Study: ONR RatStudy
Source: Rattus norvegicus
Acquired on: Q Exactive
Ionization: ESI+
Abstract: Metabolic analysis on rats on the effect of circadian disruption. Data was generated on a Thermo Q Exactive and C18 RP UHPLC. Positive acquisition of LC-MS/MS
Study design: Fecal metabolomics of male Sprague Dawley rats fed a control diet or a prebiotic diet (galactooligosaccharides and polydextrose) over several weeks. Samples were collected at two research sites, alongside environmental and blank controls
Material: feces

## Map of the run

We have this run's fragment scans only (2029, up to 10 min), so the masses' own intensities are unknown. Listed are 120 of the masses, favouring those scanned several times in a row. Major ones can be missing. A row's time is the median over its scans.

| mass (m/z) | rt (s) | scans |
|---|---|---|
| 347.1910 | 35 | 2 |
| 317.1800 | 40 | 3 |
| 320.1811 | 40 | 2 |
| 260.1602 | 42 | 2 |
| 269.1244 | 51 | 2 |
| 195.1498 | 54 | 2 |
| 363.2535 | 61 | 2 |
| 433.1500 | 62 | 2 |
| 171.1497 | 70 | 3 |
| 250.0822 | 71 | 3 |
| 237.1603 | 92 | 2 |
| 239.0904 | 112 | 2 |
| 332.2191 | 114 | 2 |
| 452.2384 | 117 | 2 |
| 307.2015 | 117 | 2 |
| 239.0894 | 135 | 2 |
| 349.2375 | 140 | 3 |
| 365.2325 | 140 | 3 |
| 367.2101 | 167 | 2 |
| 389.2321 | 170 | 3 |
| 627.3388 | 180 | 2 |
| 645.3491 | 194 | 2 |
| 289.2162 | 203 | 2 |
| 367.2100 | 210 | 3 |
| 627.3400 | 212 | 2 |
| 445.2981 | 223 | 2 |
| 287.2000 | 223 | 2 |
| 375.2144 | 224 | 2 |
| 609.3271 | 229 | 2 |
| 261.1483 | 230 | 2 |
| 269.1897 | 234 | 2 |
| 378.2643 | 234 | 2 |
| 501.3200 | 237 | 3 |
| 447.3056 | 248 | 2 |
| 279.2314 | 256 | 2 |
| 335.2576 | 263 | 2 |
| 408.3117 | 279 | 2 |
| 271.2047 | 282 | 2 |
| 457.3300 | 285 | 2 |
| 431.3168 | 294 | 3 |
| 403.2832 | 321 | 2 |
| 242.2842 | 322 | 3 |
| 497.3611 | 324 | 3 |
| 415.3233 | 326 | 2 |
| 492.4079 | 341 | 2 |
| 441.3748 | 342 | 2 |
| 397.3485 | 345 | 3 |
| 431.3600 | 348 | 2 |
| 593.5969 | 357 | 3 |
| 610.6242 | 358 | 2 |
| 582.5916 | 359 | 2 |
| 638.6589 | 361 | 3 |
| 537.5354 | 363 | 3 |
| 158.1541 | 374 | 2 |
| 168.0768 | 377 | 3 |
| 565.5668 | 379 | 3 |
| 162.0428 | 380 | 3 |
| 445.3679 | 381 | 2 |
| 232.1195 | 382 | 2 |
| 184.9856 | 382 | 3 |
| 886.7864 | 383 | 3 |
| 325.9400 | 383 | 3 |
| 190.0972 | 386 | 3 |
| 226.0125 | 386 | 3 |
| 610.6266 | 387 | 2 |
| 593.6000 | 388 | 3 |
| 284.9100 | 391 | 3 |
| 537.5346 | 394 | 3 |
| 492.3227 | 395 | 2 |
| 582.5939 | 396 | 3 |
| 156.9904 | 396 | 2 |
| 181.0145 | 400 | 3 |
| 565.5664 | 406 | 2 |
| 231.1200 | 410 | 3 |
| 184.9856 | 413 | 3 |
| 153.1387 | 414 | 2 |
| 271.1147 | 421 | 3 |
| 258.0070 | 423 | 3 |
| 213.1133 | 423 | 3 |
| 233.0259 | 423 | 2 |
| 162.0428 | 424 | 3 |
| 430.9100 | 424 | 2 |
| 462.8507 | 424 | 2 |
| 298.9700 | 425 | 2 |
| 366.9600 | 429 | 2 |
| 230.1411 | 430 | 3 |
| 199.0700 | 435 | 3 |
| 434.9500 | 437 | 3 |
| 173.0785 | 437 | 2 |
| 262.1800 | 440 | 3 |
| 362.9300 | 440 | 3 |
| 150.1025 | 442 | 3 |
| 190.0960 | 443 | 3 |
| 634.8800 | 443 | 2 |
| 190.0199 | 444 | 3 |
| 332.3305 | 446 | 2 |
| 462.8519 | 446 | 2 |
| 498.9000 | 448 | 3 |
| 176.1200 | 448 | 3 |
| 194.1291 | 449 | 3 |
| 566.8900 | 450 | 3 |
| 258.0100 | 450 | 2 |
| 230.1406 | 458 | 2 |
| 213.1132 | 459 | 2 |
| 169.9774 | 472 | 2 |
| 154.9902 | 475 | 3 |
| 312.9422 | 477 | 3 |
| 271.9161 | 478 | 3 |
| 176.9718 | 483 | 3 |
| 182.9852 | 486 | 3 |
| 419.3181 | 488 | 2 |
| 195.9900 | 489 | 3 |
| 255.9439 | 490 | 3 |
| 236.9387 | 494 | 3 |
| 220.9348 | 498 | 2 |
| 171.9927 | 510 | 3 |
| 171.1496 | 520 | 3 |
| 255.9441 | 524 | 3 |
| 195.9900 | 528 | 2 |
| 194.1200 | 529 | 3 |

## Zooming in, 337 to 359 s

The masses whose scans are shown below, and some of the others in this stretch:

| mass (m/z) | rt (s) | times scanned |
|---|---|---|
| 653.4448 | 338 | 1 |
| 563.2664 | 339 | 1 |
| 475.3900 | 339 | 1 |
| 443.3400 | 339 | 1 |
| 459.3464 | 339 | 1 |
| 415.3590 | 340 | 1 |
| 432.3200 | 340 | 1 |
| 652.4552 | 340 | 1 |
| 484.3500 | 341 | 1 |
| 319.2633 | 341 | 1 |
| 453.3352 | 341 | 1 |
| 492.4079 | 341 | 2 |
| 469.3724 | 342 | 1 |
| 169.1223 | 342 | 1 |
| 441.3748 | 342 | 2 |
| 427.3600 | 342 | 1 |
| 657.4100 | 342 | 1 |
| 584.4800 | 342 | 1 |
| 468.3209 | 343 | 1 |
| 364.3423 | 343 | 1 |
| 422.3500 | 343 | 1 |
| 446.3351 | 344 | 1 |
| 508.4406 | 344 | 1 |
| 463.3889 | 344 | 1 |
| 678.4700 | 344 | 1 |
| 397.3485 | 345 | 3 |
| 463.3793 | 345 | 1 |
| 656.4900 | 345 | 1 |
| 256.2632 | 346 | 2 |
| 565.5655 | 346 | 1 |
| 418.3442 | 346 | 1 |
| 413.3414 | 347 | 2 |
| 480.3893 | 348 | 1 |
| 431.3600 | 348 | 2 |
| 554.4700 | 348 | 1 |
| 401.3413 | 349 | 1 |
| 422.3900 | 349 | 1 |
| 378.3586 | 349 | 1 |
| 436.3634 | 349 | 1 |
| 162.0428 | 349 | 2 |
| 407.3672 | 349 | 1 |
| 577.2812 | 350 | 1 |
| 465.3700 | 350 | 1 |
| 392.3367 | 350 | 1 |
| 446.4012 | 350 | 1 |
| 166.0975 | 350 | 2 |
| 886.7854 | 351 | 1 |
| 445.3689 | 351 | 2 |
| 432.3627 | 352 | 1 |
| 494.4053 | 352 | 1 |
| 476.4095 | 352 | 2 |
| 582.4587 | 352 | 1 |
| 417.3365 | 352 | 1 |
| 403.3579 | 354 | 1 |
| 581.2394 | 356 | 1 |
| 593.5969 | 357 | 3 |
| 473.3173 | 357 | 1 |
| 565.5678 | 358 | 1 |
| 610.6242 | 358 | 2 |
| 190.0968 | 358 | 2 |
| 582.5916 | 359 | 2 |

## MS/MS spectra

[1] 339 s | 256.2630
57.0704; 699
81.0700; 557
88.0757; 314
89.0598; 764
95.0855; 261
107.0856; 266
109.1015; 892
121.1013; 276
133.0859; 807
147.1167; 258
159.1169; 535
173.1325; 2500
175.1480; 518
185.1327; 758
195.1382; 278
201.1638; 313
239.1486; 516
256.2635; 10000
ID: Tentative composition C16H34NO+.

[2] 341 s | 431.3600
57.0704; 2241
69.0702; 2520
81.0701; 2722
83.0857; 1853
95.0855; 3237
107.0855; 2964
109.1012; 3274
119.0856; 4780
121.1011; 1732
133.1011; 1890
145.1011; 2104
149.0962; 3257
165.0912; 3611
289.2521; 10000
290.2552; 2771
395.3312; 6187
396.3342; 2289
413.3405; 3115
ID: Low-mass fragments fit 145.1011 C11H13+, 133.1011 C10H13+, 121.1011 C9H13+, 119.0856 C9H11+, 109.1012 C8H13+, 107.0855 C8H11+, 95.0855 C7H11+, 83.0857 C6H11+, 81.0701 C6H9+, 69.0702 C5H9+, 57.0704 C4H9+. Formula: undetermined. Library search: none.

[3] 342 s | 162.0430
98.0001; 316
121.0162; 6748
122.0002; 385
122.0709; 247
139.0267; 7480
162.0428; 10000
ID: Likely calcium adduct ion: CaC2H10N4O2+. Estimated probability 0.67.

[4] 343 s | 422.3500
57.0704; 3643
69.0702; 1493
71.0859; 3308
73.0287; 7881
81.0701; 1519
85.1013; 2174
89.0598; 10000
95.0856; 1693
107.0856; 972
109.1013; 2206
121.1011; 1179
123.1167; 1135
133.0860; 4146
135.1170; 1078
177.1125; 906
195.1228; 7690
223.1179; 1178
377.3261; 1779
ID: C22H48NO6+; most likely C22H44O6 as [M+NH4]+. No structure assigned. Estimated probability 0.89. Class: Carboxylic acids and derivatives.
Assigned peaks:
- 377.3261 C21H45O5+ (CH3NO lost)
- 223.1179 C9H19O6+
- 195.1228 C8H19O5+
- 135.1170 C10H15+
- 123.1167 C9H15+
- 121.1011 C9H13+
- 109.1013 C8H13+
- 107.0856 C8H11+
- 95.0856 C7H11+
- 85.1013 C6H13+
- 81.0701 C6H9+
- 73.0287 C3H5O2+
- 71.0859 C5H11+
- 69.0702 C5H9+
- 57.0704 C4H9+
Chance of each structure for C22H44O6 [M+NH4]+:
- CCCCCCCCCCCCCOCCOCCOCCOCCOC=O (in silico) 0.20
- not listed 0.80

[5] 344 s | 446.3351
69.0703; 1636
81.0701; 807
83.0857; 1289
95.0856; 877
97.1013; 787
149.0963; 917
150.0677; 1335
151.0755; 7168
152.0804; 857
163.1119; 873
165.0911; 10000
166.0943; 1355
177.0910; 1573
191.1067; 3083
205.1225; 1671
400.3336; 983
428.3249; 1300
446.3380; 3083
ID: Losses from the precursor: H2O to 428.3249. Low-mass fragments fit 97.1013 C7H13+, 95.0856 C7H11+, 83.0857 C6H11+, 81.0701 C6H9+, 69.0703 C5H9+. Candidate ion formulas, none certain: C26H44N3O3+, score 0.25. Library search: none.

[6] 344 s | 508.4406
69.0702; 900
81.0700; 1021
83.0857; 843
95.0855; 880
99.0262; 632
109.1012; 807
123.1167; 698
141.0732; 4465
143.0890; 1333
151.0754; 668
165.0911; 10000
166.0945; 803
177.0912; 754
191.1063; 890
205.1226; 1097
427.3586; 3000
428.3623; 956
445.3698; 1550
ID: Low-mass fragments fit 123.1167 C9H15+, 109.1012 C8H13+, 95.0855 C7H11+, 83.0857 C6H11+, 81.0700 C6H9+, 69.0702 C5H9+. Formula: undetermined. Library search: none.

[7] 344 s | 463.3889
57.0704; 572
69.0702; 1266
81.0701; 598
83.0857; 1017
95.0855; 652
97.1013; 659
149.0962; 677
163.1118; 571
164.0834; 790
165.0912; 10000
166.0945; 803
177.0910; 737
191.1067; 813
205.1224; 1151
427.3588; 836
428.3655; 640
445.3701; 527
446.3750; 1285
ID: Low-mass fragments fit 97.1013 C7H13+, 95.0855 C7H11+, 83.0857 C6H11+, 81.0701 C6H9+, 69.0702 C5H9+, 57.0704 C4H9+. Candidate ion formulas, none certain: C28H51N2O3+, score 0.30. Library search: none.

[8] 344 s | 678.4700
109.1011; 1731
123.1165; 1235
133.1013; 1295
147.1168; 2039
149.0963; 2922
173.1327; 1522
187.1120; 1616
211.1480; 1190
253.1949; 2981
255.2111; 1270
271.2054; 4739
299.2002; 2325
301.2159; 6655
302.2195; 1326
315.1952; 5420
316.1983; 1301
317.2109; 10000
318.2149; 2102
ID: Low-mass fragments fit 173.1327 C13H17+, 147.1168 C11H15+, 133.1013 C10H13+, 123.1165 C9H15+, 109.1011 C8H13+. Formula: undetermined. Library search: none.

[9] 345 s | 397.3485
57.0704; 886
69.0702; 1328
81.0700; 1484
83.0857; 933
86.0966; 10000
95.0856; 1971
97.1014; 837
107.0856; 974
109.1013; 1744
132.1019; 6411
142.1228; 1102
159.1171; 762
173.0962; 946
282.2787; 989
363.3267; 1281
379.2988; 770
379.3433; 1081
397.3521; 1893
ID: Low-mass fragments fit 159.1171 C12H15+, 109.1013 C8H13+, 107.0856 C8H11+, 97.1014 C7H13+, 95.0856 C7H11+, 86.0966 C5H12N+, 83.0857 C6H11+, 81.0700 C6H9+, 69.0702 C5H9+, 57.0704 C4H9+. Possible markers: 86.0966 (leucine or isoleucine immonium). Formula: undetermined. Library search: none.

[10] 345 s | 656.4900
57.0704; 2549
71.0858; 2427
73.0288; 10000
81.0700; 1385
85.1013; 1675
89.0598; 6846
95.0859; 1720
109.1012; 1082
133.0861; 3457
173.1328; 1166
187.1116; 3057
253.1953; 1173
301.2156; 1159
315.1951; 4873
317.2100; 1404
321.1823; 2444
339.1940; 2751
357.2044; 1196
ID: C33H70NO11+; most likely C33H66O11 as [M+NH4]+. No structure assigned. This scan alone may not settle the call. Estimated probability 0.81.
Assigned peaks:
- 357.2044 C22H29O4+
- 339.1940 C22H27O3+
- 317.2100 C20H29O3+
- 315.1951 C20H27O3+
- 301.2156 C20H29O2+
- 253.1953 C19H25+
- 187.1116 C13H15O+
- 173.1328 C13H17+
- 133.0861 C6H13O3+
- 109.1012 C8H13+
- 95.0859 C7H11+
- 89.0598 C4H9O2+
- 85.1013 C6H13+
- 81.0700 C6H9+
- 73.0288 C3H5O2+
- 71.0858 C5H11+
- 57.0704 C4H9+
Chance of each structure for C33H66O11 [M+NH4]+:
- CCCCCCCCCCCCCOCCOCCOCCOCCOCCOCCOCCOCCOCCC(=O)OC 0.04
- CCCCCCCCCCCCCOCCOCCOCCOCCOCCOCCOCCOCCOCCOC(C)=O 0.04
- CCCCCCCCCCOCCOCCOCCOCCOCCOCCOCCOCCOCCC(=O)OC(C)(C)C 0.03
- not listed 0.89

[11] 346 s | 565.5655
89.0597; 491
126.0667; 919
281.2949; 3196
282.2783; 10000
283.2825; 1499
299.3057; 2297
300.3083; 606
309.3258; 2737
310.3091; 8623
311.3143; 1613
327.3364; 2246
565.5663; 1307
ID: [M+H]+ of C36H72N2O2; probably N-[2-(hexadecanoylamino)ethyl]octadecanamide, CCCCCCCCCCCCCCCCCC(=O)NCCNC(=O)CCCCCCCCCCCCCCC or a near isomer. Estimated probability 0.73. Class: Fatty Acyls.
Assigned peaks:
- 565.5663 C36H73N2O2+ (precursor)
- 327.3364 C20H43N2O+
- 310.3091 C20H40NO+
- 309.3258 C20H41N2+
- 299.3057 C18H39N2O+
- 282.2783 C18H36NO+
- 281.2949 C18H37N2+

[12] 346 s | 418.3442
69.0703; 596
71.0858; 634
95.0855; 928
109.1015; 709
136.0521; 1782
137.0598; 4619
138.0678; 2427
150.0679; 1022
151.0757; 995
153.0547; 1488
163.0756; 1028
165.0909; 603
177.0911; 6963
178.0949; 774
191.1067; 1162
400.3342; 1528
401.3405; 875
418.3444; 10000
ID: Losses from the precursor: H2O to 400.3342. Low-mass fragments fit 109.1015 C8H13+, 95.0855 C7H11+, 71.0858 C5H11+, 69.0703 C5H9+. Candidate ion formulas, none certain: C23H49NO3P+, score 0.15. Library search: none.

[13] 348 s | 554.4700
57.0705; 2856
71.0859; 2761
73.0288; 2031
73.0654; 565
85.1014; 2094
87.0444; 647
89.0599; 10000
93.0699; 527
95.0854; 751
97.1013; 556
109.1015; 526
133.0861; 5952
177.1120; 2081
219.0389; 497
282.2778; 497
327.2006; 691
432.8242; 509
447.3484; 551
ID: Low-mass fragments fit 109.1015 C8H13+, 97.1013 C7H13+, 95.0854 C7H11+, 93.0699 C7H9+, 89.0599 C4H9O2+, 87.0444 C4H7O2+, 85.1014 C6H13+, 73.0654 C4H9O+, 73.0288 C3H5O2+, 71.0859 C5H11+, 57.0705 C4H9+. Possible markers: 89.0599 (polyethylene glycol unit). Formula: undetermined. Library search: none.

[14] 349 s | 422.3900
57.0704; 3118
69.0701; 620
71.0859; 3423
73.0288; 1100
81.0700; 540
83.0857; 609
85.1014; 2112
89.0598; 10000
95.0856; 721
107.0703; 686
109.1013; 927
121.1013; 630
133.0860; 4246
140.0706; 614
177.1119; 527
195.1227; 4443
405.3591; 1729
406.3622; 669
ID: Low-mass fragments fit 121.1013 C9H13+, 109.1013 C8H13+, 107.0703 C4H11O3+, 95.0856 C7H11+, 89.0598 C4H9O2+, 85.1014 C6H13+, 83.0857 C6H11+, 81.0700 C6H9+, 73.0288 C3H5O2+, 71.0859 C5H11+, 69.0701 C5H9+, 57.0704 C4H9+. Possible markers: 89.0598 (polyethylene glycol unit). Formula: undetermined. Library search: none.

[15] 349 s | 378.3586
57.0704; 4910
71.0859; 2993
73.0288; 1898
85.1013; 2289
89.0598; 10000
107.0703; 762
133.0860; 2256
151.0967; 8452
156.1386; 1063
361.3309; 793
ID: [M+NH4]+ of C21H44O4; probably 2-[2-(2-pentadecoxyethoxy)ethoxy]ethanol, CCCCCCCCCCCCCCCOCCOCCOCCO or a near isomer. Estimated probability 0.70. Class: Organooxygen compounds.
Assigned peaks:
- 361.3309 C21H45O4+ (NH3 lost)
- 156.1386 C9H18NO+
- 151.0967 C6H15O4+
- 107.0703 C4H11O3+
- 85.1013 C6H13+
- 73.0288 C3H5O2+
- 71.0859 C5H11+
- 57.0704 C4H9+

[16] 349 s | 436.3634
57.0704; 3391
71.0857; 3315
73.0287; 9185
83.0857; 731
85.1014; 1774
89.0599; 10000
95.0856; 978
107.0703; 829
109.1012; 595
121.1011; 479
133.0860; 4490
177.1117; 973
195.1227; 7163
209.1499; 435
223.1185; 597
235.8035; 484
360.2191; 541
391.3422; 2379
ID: C23H50NO6+; most likely C23H46O6 as [M+NH4]+. No structure assigned. Estimated probability 0.90. Class: Carboxylic acids and derivatives.
Assigned peaks:
- 391.3422 C22H47O5+ (CH3NO lost)
- 223.1185 C9H19O6+
- 195.1227 C8H19O5+
- 121.1011 C9H13+
- 109.1012 C8H13+
- 107.0703 C4H11O3+
- 95.0856 C7H11+
- 85.1014 C6H13+
- 83.0857 C6H11+
- 73.0287 C3H5O2+
- 71.0857 C5H11+
- 57.0704 C4H9+
Chance of each structure for C23H46O6 [M+NH4]+:
- CCCCCCCCCCCCCCOCCOCCOCCOCCOC=O (in silico) 0.21
- not listed 0.79

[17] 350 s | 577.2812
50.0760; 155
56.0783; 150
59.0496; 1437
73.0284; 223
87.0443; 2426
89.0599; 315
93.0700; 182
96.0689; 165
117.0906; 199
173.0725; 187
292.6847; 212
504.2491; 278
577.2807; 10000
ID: Tentative composition C35H37N4O4+. Estimated probability 0.65.
Assigned peaks:
- 577.2807 C35H37N4O4+ (precursor)
- 504.2491 C32H32N4O2+•
- 117.0906 C6H13O2+
- 93.0700 C7H9+
- 87.0443 C4H7O2+
- 73.0284 C3H5O2+
- 59.0496 C3H7O+
Chance of each structure for C35H36N4O4 [M+H]+:
- C=CC1=C(C)C2=NC1=CC1=NC(=CC3=NC(=CC4=NC(=C2)C(C)=C4C)C(C)=C3CCC(=O)OC)C(CCC(=O)OC)=C1C (in silico) 0.13
- not listed 0.87

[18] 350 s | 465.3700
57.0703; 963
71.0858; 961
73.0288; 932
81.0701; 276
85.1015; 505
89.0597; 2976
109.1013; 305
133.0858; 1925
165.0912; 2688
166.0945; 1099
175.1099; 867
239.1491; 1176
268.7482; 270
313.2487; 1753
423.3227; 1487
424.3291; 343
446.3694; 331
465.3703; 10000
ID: C30H50NaO2+; most likely C30H50O2 as [M+Na]+. No structure assigned. This ion alone may not settle the call. Estimated probability 0.72.
Assigned peaks:
- 465.3703 C30H50NaO2+ (precursor)
- 424.3291 C27H45NaO2+•
- 423.3227 C27H44NaO2+ (C3H6 lost)
- 313.2487 C20H34NaO+
- 175.1099 C10H16NaO+
- 165.0912 C10H13O2+
- 109.1013 C8H13+
- 85.1015 C6H13+
- 81.0701 C6H9+
- 73.0288 C3H5O2+
- 71.0858 C5H11+
- 57.0703 C4H9+

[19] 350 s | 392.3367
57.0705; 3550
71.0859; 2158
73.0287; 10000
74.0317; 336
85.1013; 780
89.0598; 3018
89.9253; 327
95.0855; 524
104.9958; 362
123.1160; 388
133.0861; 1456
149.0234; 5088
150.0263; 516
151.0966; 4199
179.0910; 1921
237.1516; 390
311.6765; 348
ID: C21H46NO5+; most likely C21H42O5 as [M+NH4]+. No structure assigned. Estimated probability 0.78.
Assigned peaks:
- 179.0910 C7H15O5+
- 151.0966 C6H15O4+
- 95.0855 C7H11+
- 85.1013 C6H13+
- 73.0287 C3H5O2+
- 71.0859 C5H11+
- 57.0705 C4H9+
Chance of each structure for C21H42O5 [M+NH4]+:
- CCCCCCCCCCCCCCOCCOCCOCCOC=O (in silico) 0.19
- not listed 0.81

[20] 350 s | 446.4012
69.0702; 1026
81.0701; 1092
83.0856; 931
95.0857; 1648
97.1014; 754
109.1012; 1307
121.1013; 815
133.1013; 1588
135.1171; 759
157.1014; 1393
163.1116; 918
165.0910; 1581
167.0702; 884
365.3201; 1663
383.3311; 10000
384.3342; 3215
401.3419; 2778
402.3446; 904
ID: Losses from the precursor: C2H7N to 401.3419. Low-mass fragments fit 157.1014 C12H13+, 135.1171 C10H15+, 133.1013 C10H13+, 121.1013 C9H13+, 109.1012 C8H13+, 97.1014 C7H13+, 95.0857 C7H11+, 83.0856 C6H11+, 81.0701 C6H9+, 69.0702 C5H9+. Formula: undetermined. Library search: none.

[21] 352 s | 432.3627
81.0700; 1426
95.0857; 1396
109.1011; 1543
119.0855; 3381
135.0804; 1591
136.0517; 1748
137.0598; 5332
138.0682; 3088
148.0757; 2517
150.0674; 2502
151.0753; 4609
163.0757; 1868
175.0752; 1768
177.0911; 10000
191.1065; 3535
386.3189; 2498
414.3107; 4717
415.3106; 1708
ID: Low-mass fragments fit 119.0855 C9H11+, 109.1011 C8H13+, 95.0857 C7H11+, 81.0700 C6H9+. Formula: undetermined. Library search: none.

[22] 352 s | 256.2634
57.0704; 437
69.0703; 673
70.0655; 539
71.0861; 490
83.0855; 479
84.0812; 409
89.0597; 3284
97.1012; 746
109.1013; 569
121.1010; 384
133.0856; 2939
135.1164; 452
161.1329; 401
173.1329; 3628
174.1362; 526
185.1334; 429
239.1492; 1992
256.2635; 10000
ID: Tentative composition C16H34NO+. This scan alone may not settle the call. Some main peaks are unassigned, so the spectrum may be mixed.

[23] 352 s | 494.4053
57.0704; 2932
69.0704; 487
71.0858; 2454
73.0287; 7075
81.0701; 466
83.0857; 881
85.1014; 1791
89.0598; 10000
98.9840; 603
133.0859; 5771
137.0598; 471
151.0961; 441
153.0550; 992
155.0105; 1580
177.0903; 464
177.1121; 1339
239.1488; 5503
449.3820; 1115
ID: C26H56NO7+; most likely C26H52O7 as [M+NH4]+. No structure assigned. Estimated probability 0.89. Class: Carboxylic acids and derivatives.
Assigned peaks:
- 449.3820 C25H53O6+ (CH3NO lost)
- 239.1488 C10H23O6+
- 177.0903 C11H13O2+
- 153.0550 C8H9O3+
- 151.0961 C6H15O4+
- 137.0598 C8H9O2+
- 85.1014 C6H13+
- 83.0857 C6H11+
- 81.0701 C6H9+
- 73.0287 C3H5O2+
- 71.0858 C5H11+
- 69.0704 C5H9+
- 57.0704 C4H9+
Chance of each structure for C26H52O7 [M+NH4]+:
- CCCCCCCCCCCCCCCOCCOCCOCCOCCOCCOC=O (in silico) 0.09
- CCCCCCCCCCCCCCCC(=O)OCCOCCOCCOCCOCCO 0.05
- not listed 0.86

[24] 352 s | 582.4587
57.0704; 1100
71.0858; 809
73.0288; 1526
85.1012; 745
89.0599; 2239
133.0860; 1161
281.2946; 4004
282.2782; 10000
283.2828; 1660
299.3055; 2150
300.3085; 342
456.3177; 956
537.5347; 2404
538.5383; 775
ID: Tentative composition C30H64NO9+. Estimated probability 0.56.
Assigned peaks:
- 456.3177 C21H46NO9+
- 282.2782 C18H36NO+
- 133.0860 C6H13O3+
- 89.0599 C4H9O2+
- 85.1012 C6H13+
- 73.0288 C3H5O2+
- 71.0858 C5H11+
- 57.0704 C4H9+

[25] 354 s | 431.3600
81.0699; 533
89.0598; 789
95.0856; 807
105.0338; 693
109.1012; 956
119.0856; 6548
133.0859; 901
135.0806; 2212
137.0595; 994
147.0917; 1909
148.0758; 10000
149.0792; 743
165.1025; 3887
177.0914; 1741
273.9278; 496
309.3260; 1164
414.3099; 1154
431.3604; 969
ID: C27H47N2O2+; most likely C27H46N2O2 as [M+H]+. No structure assigned. This scan alone may not settle the call. Estimated probability 0.75.
Assigned peaks:
- 431.3604 C27H47N2O2+ (precursor)
- 309.3260 C20H41N2+
- 177.0914 C11H13O2+
- 165.1025 C9H13N2O+
- 148.0758 C9H10NO+
- 147.0917 C9H11N2+
- 137.0595 C8H9O2+
- 135.0806 C9H11O+
- 119.0856 C9H11+
- 109.1012 C8H13+
- 105.0338 C7H5O+
- 95.0856 C7H11+
- 81.0699 C6H9+
Chance of each structure for C27H46N2O2 [M+H]+:
- CCCCCCCCCCCCCCCCCC(=O)NCCNC(=O)c1ccccc1 (in silico) 0.16
- not listed 0.84

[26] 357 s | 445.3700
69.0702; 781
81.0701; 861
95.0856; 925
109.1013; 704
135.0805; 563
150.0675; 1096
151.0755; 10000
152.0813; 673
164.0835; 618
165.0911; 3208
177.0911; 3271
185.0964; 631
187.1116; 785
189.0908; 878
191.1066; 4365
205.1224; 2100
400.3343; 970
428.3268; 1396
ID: Tentative composition C29H49O3+. Estimated probability 0.78. Class: Prenol lipids.
Assigned peaks:
- 205.1224 C13H17O2+
- 191.1066 C12H15O2+
- 189.0908 C12H13O2+
- 187.1116 C13H15O+
- 185.0964 C13H13O+
- 177.0911 C11H13O2+
- 165.0911 C10H13O2+
- 151.0755 C9H11O2+
- 150.0675 C9H10O2+•
- 135.0805 C9H11O+
- 109.1013 C8H13+
- 95.0856 C7H11+
- 81.0701 C6H9+
- 69.0702 C5H9+
Chance of each structure for C29H48O3 [M+H]+:
- Cc1c(C)c2c(c(C)c1O)CC(=O)C(C)(CCCC(C)CCCC(C)CCCC(C)C)O2 0.04
- Cc1c(C)c2c(c(C)c1O)CCC(C)(CCCC(C)CCCC(C)CCCC1(C)CO1)O2 (in silico) 0.03
- Cc1c(C)c2c(c(C)c1O)CCC(C)(CCCC(C)CCCC(C)CCCC(C)C=O)O2 (in silico) 0.03
- not listed 0.90

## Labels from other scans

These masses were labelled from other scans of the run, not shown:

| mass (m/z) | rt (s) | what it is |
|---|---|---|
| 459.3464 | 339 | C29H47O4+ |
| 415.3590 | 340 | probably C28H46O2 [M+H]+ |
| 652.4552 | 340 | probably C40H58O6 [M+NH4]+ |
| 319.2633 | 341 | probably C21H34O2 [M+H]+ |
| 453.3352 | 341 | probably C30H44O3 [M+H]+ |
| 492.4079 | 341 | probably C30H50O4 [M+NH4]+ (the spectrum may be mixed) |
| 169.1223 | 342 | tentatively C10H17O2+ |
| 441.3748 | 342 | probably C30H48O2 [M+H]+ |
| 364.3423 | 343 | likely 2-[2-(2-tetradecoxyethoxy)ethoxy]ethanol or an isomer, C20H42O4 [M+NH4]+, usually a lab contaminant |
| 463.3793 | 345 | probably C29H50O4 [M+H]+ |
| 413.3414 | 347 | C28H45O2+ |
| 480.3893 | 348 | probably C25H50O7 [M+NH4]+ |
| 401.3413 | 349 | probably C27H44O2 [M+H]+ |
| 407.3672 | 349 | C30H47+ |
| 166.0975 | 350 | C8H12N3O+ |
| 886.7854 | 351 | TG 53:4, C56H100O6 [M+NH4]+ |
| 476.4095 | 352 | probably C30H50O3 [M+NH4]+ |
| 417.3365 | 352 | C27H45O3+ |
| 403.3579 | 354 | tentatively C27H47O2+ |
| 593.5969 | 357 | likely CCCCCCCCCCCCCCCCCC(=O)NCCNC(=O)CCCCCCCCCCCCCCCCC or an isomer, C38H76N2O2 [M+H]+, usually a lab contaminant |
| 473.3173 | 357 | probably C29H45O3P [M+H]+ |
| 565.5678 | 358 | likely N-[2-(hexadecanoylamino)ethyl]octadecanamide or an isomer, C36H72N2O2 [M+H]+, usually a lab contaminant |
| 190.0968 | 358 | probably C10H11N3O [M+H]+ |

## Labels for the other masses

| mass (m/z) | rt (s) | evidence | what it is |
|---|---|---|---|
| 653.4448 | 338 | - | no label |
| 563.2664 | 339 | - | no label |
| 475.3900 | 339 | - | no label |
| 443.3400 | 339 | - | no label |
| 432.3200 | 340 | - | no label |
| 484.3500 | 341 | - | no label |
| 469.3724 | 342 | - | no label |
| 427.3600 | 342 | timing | probably [M+H-2H2O]+ of the molecule that gives 463.3793 (C29H50O4) |
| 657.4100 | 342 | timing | probably [M+Na]+ of the molecule that gives 652.4552 (C40H58O6) |
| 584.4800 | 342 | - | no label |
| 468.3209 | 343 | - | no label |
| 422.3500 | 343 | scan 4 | probably C22H44O6 [M+NH4]+ |
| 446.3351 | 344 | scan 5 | no label |
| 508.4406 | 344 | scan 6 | no label |
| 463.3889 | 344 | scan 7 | no label |
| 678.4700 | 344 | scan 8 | no label |
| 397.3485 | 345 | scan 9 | no label |
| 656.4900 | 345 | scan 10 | probably C33H66O11 [M+NH4]+ |
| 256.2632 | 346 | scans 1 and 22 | tentatively C16H34NO+ |
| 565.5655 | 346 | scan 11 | likely N-[2-(hexadecanoylamino)ethyl]octadecanamide or an isomer, C36H72N2O2 [M+H]+, usually a lab contaminant |
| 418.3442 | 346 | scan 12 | no label |
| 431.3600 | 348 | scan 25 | probably C27H46N2O2 [M+H]+ |
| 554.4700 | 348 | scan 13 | no label |
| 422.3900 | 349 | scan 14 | no label |
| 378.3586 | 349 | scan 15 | likely 2-[2-(2-pentadecoxyethoxy)ethoxy]ethanol or an isomer, C21H44O4 [M+NH4]+, usually a lab contaminant |
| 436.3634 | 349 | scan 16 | probably C23H46O6 [M+NH4]+ |
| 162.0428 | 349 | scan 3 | probably a calcium adduct ion |
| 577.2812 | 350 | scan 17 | tentatively C35H37N4O4+ |
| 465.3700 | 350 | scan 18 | probably C30H50O2 [M+Na]+ |
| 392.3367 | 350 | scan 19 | probably C21H42O5 [M+NH4]+ |
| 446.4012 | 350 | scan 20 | no label |
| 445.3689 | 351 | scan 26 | tentatively C29H49O3+ |
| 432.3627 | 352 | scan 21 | no label |
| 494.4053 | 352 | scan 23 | probably C26H52O7 [M+NH4]+ |
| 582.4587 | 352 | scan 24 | tentatively C30H64NO9+ |
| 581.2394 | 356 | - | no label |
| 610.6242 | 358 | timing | probably [M+NH4]+ of the molecule that gives 593.5969 (C38H76N2O2), usually a lab contaminant |
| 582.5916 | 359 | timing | probably [M+NH4]+ of the molecule that gives 565.5678 (likely N-[2-(hexadecanoylamino)ethyl]octadecanamide or an isomer), usually a lab contaminant |

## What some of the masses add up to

- At 340 s, 2 masses probably come from one molecule, C40H58O6: 652.4552 [M+NH4]+ and 657.4100 [M+Na]+.
- At 345 s, 2 masses probably come from one molecule, C29H50O4: 463.3793 [M+H]+ and 427.3600 [M+H-2H2O]+.
- At 357 s, 2 masses probably come from one molecule, likely CCCCCCCCCCCCCCCCCC(=O)NCCNC(=O)CCCCCCCCCCCCCCCCC or an isomer (C38H76N2O2), usually a lab contaminant: 593.5969 [M+H]+ and 610.6242 [M+NH4]+.
- At 358 s, 2 masses probably come from one molecule, likely N-[2-(hexadecanoylamino)ethyl]octadecanamide or an isomer (C36H72N2O2), usually a lab contaminant: 565.5678 [M+H]+ and 582.5916 [M+NH4]+.